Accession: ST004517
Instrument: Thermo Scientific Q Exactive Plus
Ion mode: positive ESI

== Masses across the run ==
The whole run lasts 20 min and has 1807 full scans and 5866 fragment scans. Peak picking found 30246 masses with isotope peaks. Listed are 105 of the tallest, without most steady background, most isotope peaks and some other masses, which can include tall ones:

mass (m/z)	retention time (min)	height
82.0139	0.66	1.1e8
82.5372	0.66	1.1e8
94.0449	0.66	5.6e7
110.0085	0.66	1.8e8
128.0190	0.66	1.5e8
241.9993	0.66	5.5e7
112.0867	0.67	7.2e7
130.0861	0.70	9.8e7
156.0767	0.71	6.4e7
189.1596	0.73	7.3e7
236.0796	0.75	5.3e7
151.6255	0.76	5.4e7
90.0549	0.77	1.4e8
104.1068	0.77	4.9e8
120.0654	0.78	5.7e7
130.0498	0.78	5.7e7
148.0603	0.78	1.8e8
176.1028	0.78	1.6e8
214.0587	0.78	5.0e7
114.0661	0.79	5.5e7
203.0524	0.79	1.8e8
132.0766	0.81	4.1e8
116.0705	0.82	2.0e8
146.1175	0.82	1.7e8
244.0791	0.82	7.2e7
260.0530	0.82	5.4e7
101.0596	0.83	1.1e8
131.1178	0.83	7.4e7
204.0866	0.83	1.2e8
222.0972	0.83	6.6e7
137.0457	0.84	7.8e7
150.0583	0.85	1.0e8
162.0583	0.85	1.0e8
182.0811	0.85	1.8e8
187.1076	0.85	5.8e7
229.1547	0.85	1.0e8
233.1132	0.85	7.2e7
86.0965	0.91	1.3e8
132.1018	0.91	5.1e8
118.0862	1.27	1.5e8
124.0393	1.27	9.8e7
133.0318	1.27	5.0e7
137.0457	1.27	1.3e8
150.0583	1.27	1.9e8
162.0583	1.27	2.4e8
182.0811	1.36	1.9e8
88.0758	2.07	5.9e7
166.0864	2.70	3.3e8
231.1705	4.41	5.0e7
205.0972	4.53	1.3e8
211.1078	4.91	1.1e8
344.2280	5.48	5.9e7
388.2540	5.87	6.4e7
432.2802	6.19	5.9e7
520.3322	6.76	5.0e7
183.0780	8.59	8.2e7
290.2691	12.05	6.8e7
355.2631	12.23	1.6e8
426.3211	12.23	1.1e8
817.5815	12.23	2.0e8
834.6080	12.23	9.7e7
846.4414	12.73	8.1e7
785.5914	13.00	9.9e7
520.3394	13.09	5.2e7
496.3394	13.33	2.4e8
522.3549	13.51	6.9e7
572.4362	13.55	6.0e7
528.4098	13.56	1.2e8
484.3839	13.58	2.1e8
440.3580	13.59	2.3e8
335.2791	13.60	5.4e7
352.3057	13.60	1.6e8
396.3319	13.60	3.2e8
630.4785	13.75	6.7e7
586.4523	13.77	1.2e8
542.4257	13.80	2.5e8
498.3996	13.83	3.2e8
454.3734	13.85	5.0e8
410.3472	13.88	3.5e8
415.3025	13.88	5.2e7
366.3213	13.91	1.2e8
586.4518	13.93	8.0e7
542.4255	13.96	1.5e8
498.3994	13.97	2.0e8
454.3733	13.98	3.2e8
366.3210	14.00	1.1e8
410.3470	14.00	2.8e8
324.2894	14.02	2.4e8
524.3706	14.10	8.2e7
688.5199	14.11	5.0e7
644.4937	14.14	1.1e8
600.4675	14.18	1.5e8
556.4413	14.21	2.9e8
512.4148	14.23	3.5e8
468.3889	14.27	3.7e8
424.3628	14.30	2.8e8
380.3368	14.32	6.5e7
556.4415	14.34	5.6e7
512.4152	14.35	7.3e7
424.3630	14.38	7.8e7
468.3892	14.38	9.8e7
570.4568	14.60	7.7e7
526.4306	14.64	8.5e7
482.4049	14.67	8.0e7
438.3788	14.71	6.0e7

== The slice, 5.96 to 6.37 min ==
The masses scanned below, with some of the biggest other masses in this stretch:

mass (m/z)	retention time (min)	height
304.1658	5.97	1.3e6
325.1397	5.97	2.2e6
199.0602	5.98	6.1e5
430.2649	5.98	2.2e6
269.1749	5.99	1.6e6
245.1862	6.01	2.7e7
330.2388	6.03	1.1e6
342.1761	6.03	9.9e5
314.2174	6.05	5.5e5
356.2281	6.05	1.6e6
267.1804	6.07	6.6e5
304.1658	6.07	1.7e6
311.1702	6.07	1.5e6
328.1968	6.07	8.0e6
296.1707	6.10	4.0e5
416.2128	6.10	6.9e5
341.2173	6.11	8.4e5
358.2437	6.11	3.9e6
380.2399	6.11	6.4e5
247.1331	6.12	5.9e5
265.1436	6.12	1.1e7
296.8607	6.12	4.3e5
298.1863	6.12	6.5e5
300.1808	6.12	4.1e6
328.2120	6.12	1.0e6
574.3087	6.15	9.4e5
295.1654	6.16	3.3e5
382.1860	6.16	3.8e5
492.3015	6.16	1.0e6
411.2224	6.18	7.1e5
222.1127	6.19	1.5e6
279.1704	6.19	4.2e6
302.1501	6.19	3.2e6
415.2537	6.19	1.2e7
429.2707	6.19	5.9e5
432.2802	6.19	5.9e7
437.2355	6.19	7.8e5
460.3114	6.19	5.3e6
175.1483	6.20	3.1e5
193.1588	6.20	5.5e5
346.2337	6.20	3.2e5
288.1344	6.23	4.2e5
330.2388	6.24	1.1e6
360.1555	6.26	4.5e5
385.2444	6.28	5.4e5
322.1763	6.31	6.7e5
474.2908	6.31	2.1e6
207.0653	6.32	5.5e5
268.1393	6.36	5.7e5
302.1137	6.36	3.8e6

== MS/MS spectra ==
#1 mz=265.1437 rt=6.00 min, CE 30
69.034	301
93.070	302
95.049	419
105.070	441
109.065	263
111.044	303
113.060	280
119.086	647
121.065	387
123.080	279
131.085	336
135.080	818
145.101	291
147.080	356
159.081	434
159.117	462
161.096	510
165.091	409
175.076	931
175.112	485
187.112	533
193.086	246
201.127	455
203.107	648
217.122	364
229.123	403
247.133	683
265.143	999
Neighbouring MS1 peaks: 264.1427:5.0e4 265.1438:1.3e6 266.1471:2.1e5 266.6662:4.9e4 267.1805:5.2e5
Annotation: Ion formula C15H21O4+; adduct and structure open.
Peak assignments:
265.143: C15H21O4+ precursor
247.133: C15H19O3+
229.123: C15H17O2+
217.122: C14H17O2+
203.107: C13H15O2+
201.127: C14H17O+
193.086: C11H13O3+
187.112: C13H15O+
175.112: C12H15O+
175.076: C11H11O2+
165.091: C10H13O2+
161.096: C11H13O+
159.117: C12H15+
159.081: C11H11O+
147.080: C10H11O+
145.101: C11H13+
135.080: C9H11O+
131.085: C10H11+
123.080: C8H11O+
121.065: C8H9O+
119.086: C9H11+
113.060: C6H9O2+
111.044: C6H7O2+
109.065: C7H9O+
105.070: C8H9+
95.049: C6H7O+
93.070: C7H9+
69.034: C4H5O+

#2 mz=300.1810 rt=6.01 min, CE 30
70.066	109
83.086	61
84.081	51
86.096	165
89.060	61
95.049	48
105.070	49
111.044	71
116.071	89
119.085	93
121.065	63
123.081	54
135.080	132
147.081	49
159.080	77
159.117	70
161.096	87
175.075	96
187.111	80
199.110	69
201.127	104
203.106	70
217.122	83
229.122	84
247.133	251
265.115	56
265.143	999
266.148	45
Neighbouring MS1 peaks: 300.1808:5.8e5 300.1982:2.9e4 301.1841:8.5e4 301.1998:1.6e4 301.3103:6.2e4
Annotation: Likely formula C15H22O5 ([M+NH4]+, ion C15H26NO5+).
Peak assignments:
265.143: C15H21O4+
247.133: C15H19O3+
229.122: C15H17O2+
217.122: C14H17O2+
203.106: C13H15O2+
201.127: C14H17O+
187.111: C13H15O+
161.096: C11H13O+
159.117: C12H15+
159.080: C11H11O+
147.081: C10H11O+
135.080: C9H11O+
123.081: C8H11O+
121.065: C8H9O+
119.085: C9H11+
111.044: C6H7O2+
105.070: C8H9+
95.049: C6H7O+
89.060: C4H9O2+
83.086: C6H11+

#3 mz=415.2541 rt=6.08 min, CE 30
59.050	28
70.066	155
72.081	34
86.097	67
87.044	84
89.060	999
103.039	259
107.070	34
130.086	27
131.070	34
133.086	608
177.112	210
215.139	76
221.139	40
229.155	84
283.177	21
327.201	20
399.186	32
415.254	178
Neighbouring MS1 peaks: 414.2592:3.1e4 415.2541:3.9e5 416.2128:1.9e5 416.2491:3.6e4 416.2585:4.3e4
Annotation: Low-mass fragments fit 103.039 C4H7O3+, 89.060 C4H9O2+, 87.044 C4H7O2+, 86.097 C5H12N+, 70.066 C4H8N+.

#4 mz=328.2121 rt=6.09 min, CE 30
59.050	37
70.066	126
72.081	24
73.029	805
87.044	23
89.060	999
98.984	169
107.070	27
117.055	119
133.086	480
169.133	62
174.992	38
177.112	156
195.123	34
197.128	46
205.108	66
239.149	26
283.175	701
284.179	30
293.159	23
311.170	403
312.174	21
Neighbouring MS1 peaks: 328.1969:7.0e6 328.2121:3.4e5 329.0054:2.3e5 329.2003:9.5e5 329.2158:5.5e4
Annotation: Tentative composition C17H30NO5+. Another ion of the same compound would help confirm this. The spectrum may be mixed.
Peak assignments:
205.108: C9H17O5+
117.055: C5H9O3+
73.029: C3H5O2+
70.066: C4H8N+

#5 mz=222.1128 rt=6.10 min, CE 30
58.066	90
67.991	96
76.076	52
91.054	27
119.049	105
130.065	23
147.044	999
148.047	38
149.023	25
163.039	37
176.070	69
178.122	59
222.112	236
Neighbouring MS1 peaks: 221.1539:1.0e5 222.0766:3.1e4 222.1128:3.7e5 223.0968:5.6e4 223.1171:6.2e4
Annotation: Ion formula C12H16NO3+; adduct and structure open.
Peak assignments:
222.112: C12H16NO3+ precursor
178.122: C11H16NO+
176.070: C10H10NO2+
147.044: C9H7O2+
119.049: C8H7O+
76.076: C3H10NO+
58.066: C3H8N+
Structure candidates for C12H16NO3 [M]+, most likely first:
C[N+](C)(C)OC(=O)C=Cc1ccc(O)cc1 (in silico) (15%)
not listed (85%)

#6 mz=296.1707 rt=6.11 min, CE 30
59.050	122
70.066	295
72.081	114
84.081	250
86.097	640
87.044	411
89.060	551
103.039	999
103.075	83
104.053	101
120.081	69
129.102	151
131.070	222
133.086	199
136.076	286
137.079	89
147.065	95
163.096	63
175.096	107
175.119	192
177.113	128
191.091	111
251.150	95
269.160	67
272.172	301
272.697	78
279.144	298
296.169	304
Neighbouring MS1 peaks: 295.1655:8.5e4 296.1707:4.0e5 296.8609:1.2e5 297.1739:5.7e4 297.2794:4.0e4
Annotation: Tentative composition C12H26NO7+.
Peak assignments:
296.169: C12H26NO7+ precursor
279.144: C12H23O7+
269.160: C11H25O7+
191.091: C8H15O5+
177.113: C8H17O4+
175.096: C8H15O4+
163.096: C7H15O4+
147.065: C6H11O4+
131.070: C6H11O3+
103.075: C5H11O2+
103.039: C4H7O3+
89.060: C4H9O2+
87.044: C4H7O2+
59.050: C3H7O+

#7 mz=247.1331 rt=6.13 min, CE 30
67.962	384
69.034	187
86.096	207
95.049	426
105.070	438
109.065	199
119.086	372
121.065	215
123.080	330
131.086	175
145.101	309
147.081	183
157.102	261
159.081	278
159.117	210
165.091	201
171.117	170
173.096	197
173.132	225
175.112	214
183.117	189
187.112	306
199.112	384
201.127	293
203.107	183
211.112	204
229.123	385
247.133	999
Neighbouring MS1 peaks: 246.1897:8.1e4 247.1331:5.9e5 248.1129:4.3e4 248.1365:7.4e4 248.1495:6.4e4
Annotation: Appears at about the same time as scan 2, and the two masses fit one molecule, C15H22O5, as [M+NH4]+ there and [M+H-2H2O]+ here. Without that clue: Losses from the precursor: H2O to 229.123, CH2O2 to 201.127, C2H4O2 to 187.112, C2H2O3 to 173.132. Low-mass fragments fit 173.132 C13H17+, 171.117 C13H15+, 165.091 C10H13O2+, 159.117 C12H15+, 157.102 C12H13+, 145.101 C11H13+, 131.086 C10H11+, 123.080 C8H11O+, 121.065 C8H9O+, 119.086 C9H11+, 109.065 C7H9O+, 105.070 C8H9+, 95.049 C6H7O+, 86.096 C5H12N+, 69.034 C4H5O+.

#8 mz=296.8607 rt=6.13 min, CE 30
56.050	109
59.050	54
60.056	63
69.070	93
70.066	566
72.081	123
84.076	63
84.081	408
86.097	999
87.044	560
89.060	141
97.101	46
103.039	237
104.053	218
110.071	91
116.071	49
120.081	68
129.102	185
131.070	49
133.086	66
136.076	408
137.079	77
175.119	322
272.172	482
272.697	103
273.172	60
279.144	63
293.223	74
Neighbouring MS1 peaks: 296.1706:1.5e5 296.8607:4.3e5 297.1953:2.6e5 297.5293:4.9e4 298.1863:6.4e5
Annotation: Low-mass fragments fit 89.060 C4H9O2+, 87.044 C4H7O2+, 86.097 C5H12N+, 84.081 C5H10N+, 70.066 C4H8N+, 69.070 C5H9+, 59.050 C3H7O+. The spectrum may be mixed.

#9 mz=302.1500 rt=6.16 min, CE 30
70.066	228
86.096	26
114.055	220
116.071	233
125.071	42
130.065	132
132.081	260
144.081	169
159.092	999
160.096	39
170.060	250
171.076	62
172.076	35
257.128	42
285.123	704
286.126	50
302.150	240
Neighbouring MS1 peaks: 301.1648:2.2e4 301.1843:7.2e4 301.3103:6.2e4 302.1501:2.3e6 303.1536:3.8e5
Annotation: C16H19N3O3, [M+H]+: trp-pro or an isomer (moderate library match). NC(Cc1c[nH]c2ccccc12)C(=O)N1CCCC1C(=O)O.
Peak assignments:
302.150: C16H20N3O3+ precursor
285.123: C16H17N2O3+
257.128: C15H17N2O2+
170.060: C11H8NO+
159.092: C10H11N2+
144.081: C10H10N+
132.081: C9H10N+

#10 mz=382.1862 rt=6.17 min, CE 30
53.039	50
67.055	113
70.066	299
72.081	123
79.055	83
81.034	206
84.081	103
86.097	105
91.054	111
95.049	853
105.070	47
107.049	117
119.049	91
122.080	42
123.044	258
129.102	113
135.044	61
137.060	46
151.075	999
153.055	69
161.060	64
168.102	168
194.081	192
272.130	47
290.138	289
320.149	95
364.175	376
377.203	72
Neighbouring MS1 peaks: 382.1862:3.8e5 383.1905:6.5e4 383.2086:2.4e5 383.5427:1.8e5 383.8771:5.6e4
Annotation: Likely formula C19H27NO7 ([M+H]+, ion C19H28NO7+).
Peak assignments:
364.175: C19H26NO6+
320.149: C17H22NO5+
290.138: C16H20NO4+
194.081: C10H12NO3+
168.102: C9H14NO2+
161.060: C10H9O2+
153.055: C8H9O3+
151.075: C9H11O2+
137.060: C8H9O2+
135.044: C8H7O2+
123.044: C7H7O2+
119.049: C8H7O+
107.049: C7H7O+
105.070: C8H9+
95.049: C6H7O+
91.054: C7H7+
86.097: C5H12N+
84.081: C5H10N+
81.034: C5H5O+
79.055: C6H7+
72.081: C4H10N+
70.066: C4H8N+
67.055: C5H7+
53.039: C4H5+

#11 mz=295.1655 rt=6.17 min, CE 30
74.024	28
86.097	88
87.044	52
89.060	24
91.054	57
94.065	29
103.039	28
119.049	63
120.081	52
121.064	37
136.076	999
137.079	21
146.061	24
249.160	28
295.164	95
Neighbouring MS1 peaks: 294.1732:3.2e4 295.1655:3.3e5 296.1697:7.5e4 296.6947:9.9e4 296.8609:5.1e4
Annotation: [M+H]+ of C15H22N2O4: H-Tyr-Leu-OH, CC(C)CC(NC(=O)C(N)Cc1ccc(O)cc1)C(=O)O, or an isomer much like it. Class: Carboxylic acids and derivatives.
Peak assignments:
295.164: C15H23N2O4+ precursor
136.076: C8H10NO+
120.081: C8H10N+
119.049: C8H7O+
91.054: C7H7+
87.044: C4H7O2+
86.097: C5H12N+
Structure candidates for C15H22N2O4 [M+H]+, most likely first:
H-Tyr-Leu-OH, CC(C)CC(NC(=O)C(N)Cc1ccc(O)cc1)C(=O)O (39%)
H-Tyr-Ile-OH, CCC(C)C(NC(=O)C(N)Cc1ccc(O)cc1)C(=O)O (9%)
not listed (52%)

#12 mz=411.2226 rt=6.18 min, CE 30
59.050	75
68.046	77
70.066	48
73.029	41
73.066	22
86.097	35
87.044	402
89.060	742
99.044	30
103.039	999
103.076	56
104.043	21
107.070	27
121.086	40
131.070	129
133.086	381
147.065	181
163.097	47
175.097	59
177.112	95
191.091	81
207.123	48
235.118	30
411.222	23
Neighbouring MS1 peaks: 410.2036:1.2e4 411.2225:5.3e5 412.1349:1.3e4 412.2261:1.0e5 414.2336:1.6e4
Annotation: Likely formula C18H34O10 ([M+H]+, ion C18H35O10+).
Peak assignments:
411.222: C18H35O10+ precursor
207.123: C9H19O5+
191.091: C8H15O5+
177.112: C8H17O4+
175.097: C8H15O4+
163.097: C7H15O4+
147.065: C6H11O4+
131.070: C6H11O3+
103.076: C5H11O2+
103.039: C4H7O3+
89.060: C4H9O2+
87.044: C4H7O2+
73.029: C3H5O2+
59.050: C3H7O+
Structure candidates for C18H34O10 [M+H]+, most likely first:
O=C1COCCOCCOCCOCCOCCOCCOCCOCCO1 (in silico) (15%)
not listed (85%)

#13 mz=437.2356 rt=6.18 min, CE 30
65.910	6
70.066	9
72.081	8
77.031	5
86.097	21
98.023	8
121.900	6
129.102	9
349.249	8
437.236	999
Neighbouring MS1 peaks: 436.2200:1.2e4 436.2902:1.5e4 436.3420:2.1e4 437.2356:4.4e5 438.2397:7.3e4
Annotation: Low-mass fragments fit 129.102 C6H13N2O+, 86.097 C5H12N+, 72.081 C4H10N+, 70.066 C4H8N+.

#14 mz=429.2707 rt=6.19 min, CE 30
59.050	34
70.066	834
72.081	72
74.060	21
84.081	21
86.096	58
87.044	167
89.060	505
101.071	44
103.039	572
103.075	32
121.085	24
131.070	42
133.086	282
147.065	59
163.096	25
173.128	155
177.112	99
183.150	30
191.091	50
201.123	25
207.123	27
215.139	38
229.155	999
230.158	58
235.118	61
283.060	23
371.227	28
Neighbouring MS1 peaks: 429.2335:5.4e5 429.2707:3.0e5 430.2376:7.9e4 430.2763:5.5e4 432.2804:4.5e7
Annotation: Likely formula C20H36N4O6 ([M+H]+, ion C20H37N4O6+).
Peak assignments:
229.155: C11H21N2O3+
191.091: C8H15O5+
177.112: C8H17O4+
173.128: C8H17N2O2+
147.065: C6H11O4+
131.070: C6H11O3+
103.039: C4H7O3+
101.071: C4H9N2O+
89.060: C4H9O2+
87.044: C4H7O2+
86.096: C5H12N+
72.081: C4H10N+
70.066: C4H8N+

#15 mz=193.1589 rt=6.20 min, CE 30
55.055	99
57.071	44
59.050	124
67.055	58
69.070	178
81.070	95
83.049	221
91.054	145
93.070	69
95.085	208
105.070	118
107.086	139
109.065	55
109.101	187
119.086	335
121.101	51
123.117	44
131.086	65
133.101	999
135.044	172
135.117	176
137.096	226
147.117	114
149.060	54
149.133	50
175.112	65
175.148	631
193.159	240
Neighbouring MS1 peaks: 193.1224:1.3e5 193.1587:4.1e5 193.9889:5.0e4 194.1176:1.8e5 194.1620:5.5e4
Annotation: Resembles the [M+H-2H2O]+ spectrum of 12-Hydroxy lauric acid (O=C(O)CCCCCCCCCCCO, m/z 181.1587); the precursor differs by +C. That gives C13H21O+. The scaffold is a hypothesis.
Peak assignments:
193.159: C13H21O+ precursor
175.148: C13H19+
149.133: C11H17+
147.117: C11H15+
137.096: C9H13O+
135.117: C10H15+
123.117: C9H15+
121.101: C9H13+
119.086: C9H11+
109.101: C8H13+
109.065: C7H9O+
107.086: C8H11+
105.070: C8H9+
95.085: C7H11+
93.070: C7H9+
91.054: C7H7+
83.049: C5H7O+
81.070: C6H9+
69.070: C5H9+
67.055: C5H7+
59.050: C3H7O+
57.071: C4H9+
55.055: C4H7+

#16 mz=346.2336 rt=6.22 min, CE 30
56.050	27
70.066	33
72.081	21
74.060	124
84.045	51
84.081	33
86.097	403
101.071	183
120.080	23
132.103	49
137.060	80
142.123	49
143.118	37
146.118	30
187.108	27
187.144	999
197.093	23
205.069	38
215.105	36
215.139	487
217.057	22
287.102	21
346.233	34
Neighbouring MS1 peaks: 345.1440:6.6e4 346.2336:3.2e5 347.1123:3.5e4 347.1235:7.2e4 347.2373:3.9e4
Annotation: Likely formula C16H31N3O5 ([M+H]+, ion C16H32N3O5+). Class: Polypeptides.
Peak assignments:
346.233: C16H32N3O5+ precursor
215.139: C10H19N2O3+
187.144: C9H19N2O2+
142.123: C8H16NO+
137.060: C8H9O2+
132.103: C6H14NO2+
101.071: C4H9N2O+
86.097: C5H12N+
84.045: C4H6NO+
74.060: C3H8NO+
Structure candidates for C16H31N3O5 [M+H]+, most likely first:
Thr-Ile-Ile, CCC(C)C(NC(=O)C(NC(=O)C(N)C(C)O)C(C)CC)C(=O)O (13%)
Thr-Ile-Leu, CCC(C)C(NC(=O)C(N)C(C)O)C(=O)NC(CC(C)C)C(=O)O (7%)
Thr-Leu-Ile, CCC(C)C(NC(=O)C(CC(C)C)NC(=O)C(N)C(C)O)C(=O)O (5%)
not listed (75%)

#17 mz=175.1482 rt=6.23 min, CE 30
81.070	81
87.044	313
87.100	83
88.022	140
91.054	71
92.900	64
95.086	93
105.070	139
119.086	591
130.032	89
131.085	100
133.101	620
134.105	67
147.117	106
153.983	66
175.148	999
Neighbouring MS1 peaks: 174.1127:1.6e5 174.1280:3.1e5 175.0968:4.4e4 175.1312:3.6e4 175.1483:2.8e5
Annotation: Appears at about the same time as scan 15, whose fragments include this mass, so it may be a piece formed before the scan. Going by this scan only: Ion formula C13H19+; adduct and structure open.
Peak assignments:
175.148: C13H19+ precursor
147.117: C11H15+
131.085: C10H11+
119.086: C9H11+
105.070: C8H9+
95.086: C7H11+
91.054: C7H7+
81.070: C6H9+
Structure candidates for C13H20O [M+H-H2O]+, most likely first:
2,5,5-trimethyl-1,3,6,7-tetrahydronaphthalen-2-ol, CC1(O)CC=C2C(=CCCC2(C)C)C1 (12%)
CC1=CC2=CC(O)CC(C)(C)C2CC1 (in silico) (3%)
not listed (85%)

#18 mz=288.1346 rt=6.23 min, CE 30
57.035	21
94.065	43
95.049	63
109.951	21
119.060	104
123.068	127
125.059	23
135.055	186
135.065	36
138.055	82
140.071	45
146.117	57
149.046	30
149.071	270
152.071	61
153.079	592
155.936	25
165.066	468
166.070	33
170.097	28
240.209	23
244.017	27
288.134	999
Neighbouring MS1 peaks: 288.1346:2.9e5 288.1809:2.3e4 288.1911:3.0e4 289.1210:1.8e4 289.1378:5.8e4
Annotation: Formula only (level 4): ion C15H18N3O3+; adduct uncertain.
Peak assignments:
288.134: C15H18N3O3+ precursor
170.097: C12H12N+
165.066: C8H9N2O2+
153.079: C8H11NO2+•
152.071: C8H10NO2+
149.071: C8H9N2O+
140.071: C7H10NO2+
138.055: C7H8NO2+
135.055: C7H7N2O+
123.068: C7H9NO+•
119.060: C7H7N2+
95.049: C6H7O+
94.065: C6H8N+

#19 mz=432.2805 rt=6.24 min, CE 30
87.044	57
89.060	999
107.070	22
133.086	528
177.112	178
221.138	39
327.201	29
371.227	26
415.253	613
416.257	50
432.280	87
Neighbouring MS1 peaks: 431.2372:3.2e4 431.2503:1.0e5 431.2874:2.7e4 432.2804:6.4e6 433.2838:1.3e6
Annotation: [M+NH4]+ of C18H38O10, probably Nonaethylene glycol, OCCOCCOCCOCCOCCOCCOCCOCCOCCO. Class: Organooxygen compounds.
Peak assignments:
432.280: C18H42NO10+ precursor
415.253: C18H39O10+
177.112: C8H17O4+ (piece *CCOCCOCCOCCO)
89.060: C4H9O2+ (piece *CCOCCO)
87.044: C4H7O2+
Structure candidates for C18H38O10 [M+NH4]+, most likely first:
Nonaethylene glycol, OCCOCCOCCOCCOCCOCCOCCOCCOCCO (88%)
not listed (12%)

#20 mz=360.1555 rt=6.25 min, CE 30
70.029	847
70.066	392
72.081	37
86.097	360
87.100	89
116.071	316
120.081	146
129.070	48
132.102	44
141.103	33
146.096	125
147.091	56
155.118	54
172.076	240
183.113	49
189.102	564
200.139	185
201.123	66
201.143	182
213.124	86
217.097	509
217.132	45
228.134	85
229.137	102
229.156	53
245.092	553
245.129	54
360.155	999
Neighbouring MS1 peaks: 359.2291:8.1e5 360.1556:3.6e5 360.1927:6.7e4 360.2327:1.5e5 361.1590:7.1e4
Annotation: Tentative formulas, best first: C18H22N3O5+ 0.78. Top candidate: [M+H]+ of C18H21N3O5. If C18H22N3O5+: fragments: 245.129 C14H17N2O2+, 245.092 C13H13N2O3+, 228.134 C10H18N3O3+, 217.097 C12H13N2O2+, 213.124 C10H17N2O3+, 201.123 C9H17N2O3+, 189.102 C11H13N2O+, 183.113 C9H15N2O2+, 172.076 C11H10NO+, 155.118 C8H15N2O+, 147.091 C9H11N2+, 146.096 C10H12N+, 132.102 C6H14NO2+, 129.070 C10H9+, 120.081 C8H10N+, 116.071 C5H10NO2+, 86.097 C5H12N+, 72.081 C4H10N+, 70.066 C4H8N+, 70.029 C3H4NO+.

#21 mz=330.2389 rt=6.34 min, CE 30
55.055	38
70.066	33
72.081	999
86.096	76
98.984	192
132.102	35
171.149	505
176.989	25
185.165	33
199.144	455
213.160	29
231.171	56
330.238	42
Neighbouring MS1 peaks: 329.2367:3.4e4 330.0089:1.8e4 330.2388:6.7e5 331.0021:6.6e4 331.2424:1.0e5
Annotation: Likely formula C16H31N3O4 ([M+H]+, ion C16H32N3O4+).
Peak assignments:
330.238: C16H32N3O4+ precursor
231.171: C11H23N2O3+
199.144: C10H19N2O2+
171.149: C9H19N2O+
86.096: C5H12N+
72.081: C4H10N+
Structure candidates for C16H31N3O4 [M+H]+, most likely first:
Val-Val-Leu, CC(C)CC(NC(=O)C(NC(=O)C(N)C(C)C)C(C)C)C(=O)O (9%)
Val-Val-Ile, CCC(C)C(NC(=O)C(NC(=O)C(N)C(C)C)C(C)C)C(=O)O (8%)
not listed (83%)

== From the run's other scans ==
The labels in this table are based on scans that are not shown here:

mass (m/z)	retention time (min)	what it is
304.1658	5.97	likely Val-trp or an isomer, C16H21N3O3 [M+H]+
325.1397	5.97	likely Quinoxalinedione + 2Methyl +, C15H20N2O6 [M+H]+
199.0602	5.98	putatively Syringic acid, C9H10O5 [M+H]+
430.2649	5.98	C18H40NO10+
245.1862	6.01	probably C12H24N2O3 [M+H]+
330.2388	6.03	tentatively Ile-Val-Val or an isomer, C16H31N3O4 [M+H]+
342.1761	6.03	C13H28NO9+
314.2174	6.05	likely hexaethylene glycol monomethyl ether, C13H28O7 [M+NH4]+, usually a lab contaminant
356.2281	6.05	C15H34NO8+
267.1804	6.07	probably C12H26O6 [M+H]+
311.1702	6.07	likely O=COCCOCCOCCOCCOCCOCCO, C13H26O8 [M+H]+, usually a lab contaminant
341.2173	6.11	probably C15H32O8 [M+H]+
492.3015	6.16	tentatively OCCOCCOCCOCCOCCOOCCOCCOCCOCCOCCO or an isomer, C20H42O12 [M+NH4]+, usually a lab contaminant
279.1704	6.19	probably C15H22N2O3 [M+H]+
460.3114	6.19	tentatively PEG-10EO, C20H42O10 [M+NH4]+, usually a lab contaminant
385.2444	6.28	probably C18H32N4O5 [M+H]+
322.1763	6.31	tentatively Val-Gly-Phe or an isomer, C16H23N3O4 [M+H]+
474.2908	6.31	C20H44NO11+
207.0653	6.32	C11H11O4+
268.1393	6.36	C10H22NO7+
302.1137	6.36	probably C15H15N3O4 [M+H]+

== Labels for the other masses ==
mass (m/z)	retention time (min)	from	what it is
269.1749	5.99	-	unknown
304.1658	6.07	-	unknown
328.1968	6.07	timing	probably [M+NH4]+ of the molecule that gives 311.1702 (likely O=COCCOCCOCCOCCOCCOCCO), usually a lab contaminant
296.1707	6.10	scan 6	tentatively C12H26NO7+
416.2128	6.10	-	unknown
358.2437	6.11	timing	probably [M+NH4]+ of the molecule that gives 341.2173 (C15H32O8)
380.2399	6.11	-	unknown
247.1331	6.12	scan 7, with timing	probably [M+H-2H2O]+ of the molecule that gives 300.1808 (C15H22O5)
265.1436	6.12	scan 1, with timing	probably [M+H-H2O]+ of the molecule that gives 300.1808 (C15H22O5)
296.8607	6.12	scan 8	unknown
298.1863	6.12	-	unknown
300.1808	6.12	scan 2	probably C15H22O5 [M+NH4]+
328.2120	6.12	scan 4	tentatively C17H30NO5+ (the spectrum may be mixed)
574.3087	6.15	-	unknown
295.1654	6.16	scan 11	H-Tyr-Leu-OH or an isomer, C15H22N2O4 [M+H]+
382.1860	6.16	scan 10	probably C19H27NO7 [M+H]+
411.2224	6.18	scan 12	probably C18H34O10 [M+H]+
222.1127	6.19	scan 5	C12H16NO3+
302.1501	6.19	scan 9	tentatively trp-pro or an isomer, C16H19N3O3 [M+H]+
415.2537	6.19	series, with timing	probably [M+H]+ of the molecule that gives 432.2802 (likely Nonaethylene glycol), usually a lab contaminant
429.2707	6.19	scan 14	probably C20H36N4O6 [M+H]+
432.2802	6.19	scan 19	likely Nonaethylene glycol, C18H38O10 [M+NH4]+, usually a lab contaminant
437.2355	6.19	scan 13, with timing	probably [M+Na]+ of the molecule that gives 432.2802 (likely Nonaethylene glycol), usually a lab contaminant
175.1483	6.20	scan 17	C13H19+
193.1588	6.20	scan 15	C13H21O+
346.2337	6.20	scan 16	probably C16H31N3O5 [M+H]+
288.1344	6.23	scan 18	C15H18N3O3+
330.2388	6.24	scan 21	probably C16H31N3O4 [M+H]+
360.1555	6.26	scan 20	unknown

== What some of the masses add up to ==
- At 6.07 min, 2 masses probably come from one molecule, likely O=COCCOCCOCCOCCOCCOCCO (C13H26O8), usually a lab contaminant: 311.1702 [M+H]+ and 328.1968 [M+NH4]+.
- At 6.11 min, 2 masses probably come from one molecule, C15H32O8: 341.2173 [M+H]+ and 358.2437 [M+NH4]+.
- At 6.12 min, 3 masses probably come from one molecule, C15H22O5: 300.1808 [M+NH4]+, 265.1436 [M+H-H2O]+ and 247.1331 [M+H-2H2O]+.
- At 6.19 min, 3 masses probably come from one molecule, likely Nonaethylene glycol (C18H38O10), usually a lab contaminant: 432.2802 [M+NH4]+, 415.2537 [M+H]+ and 437.2355 [M+Na]+.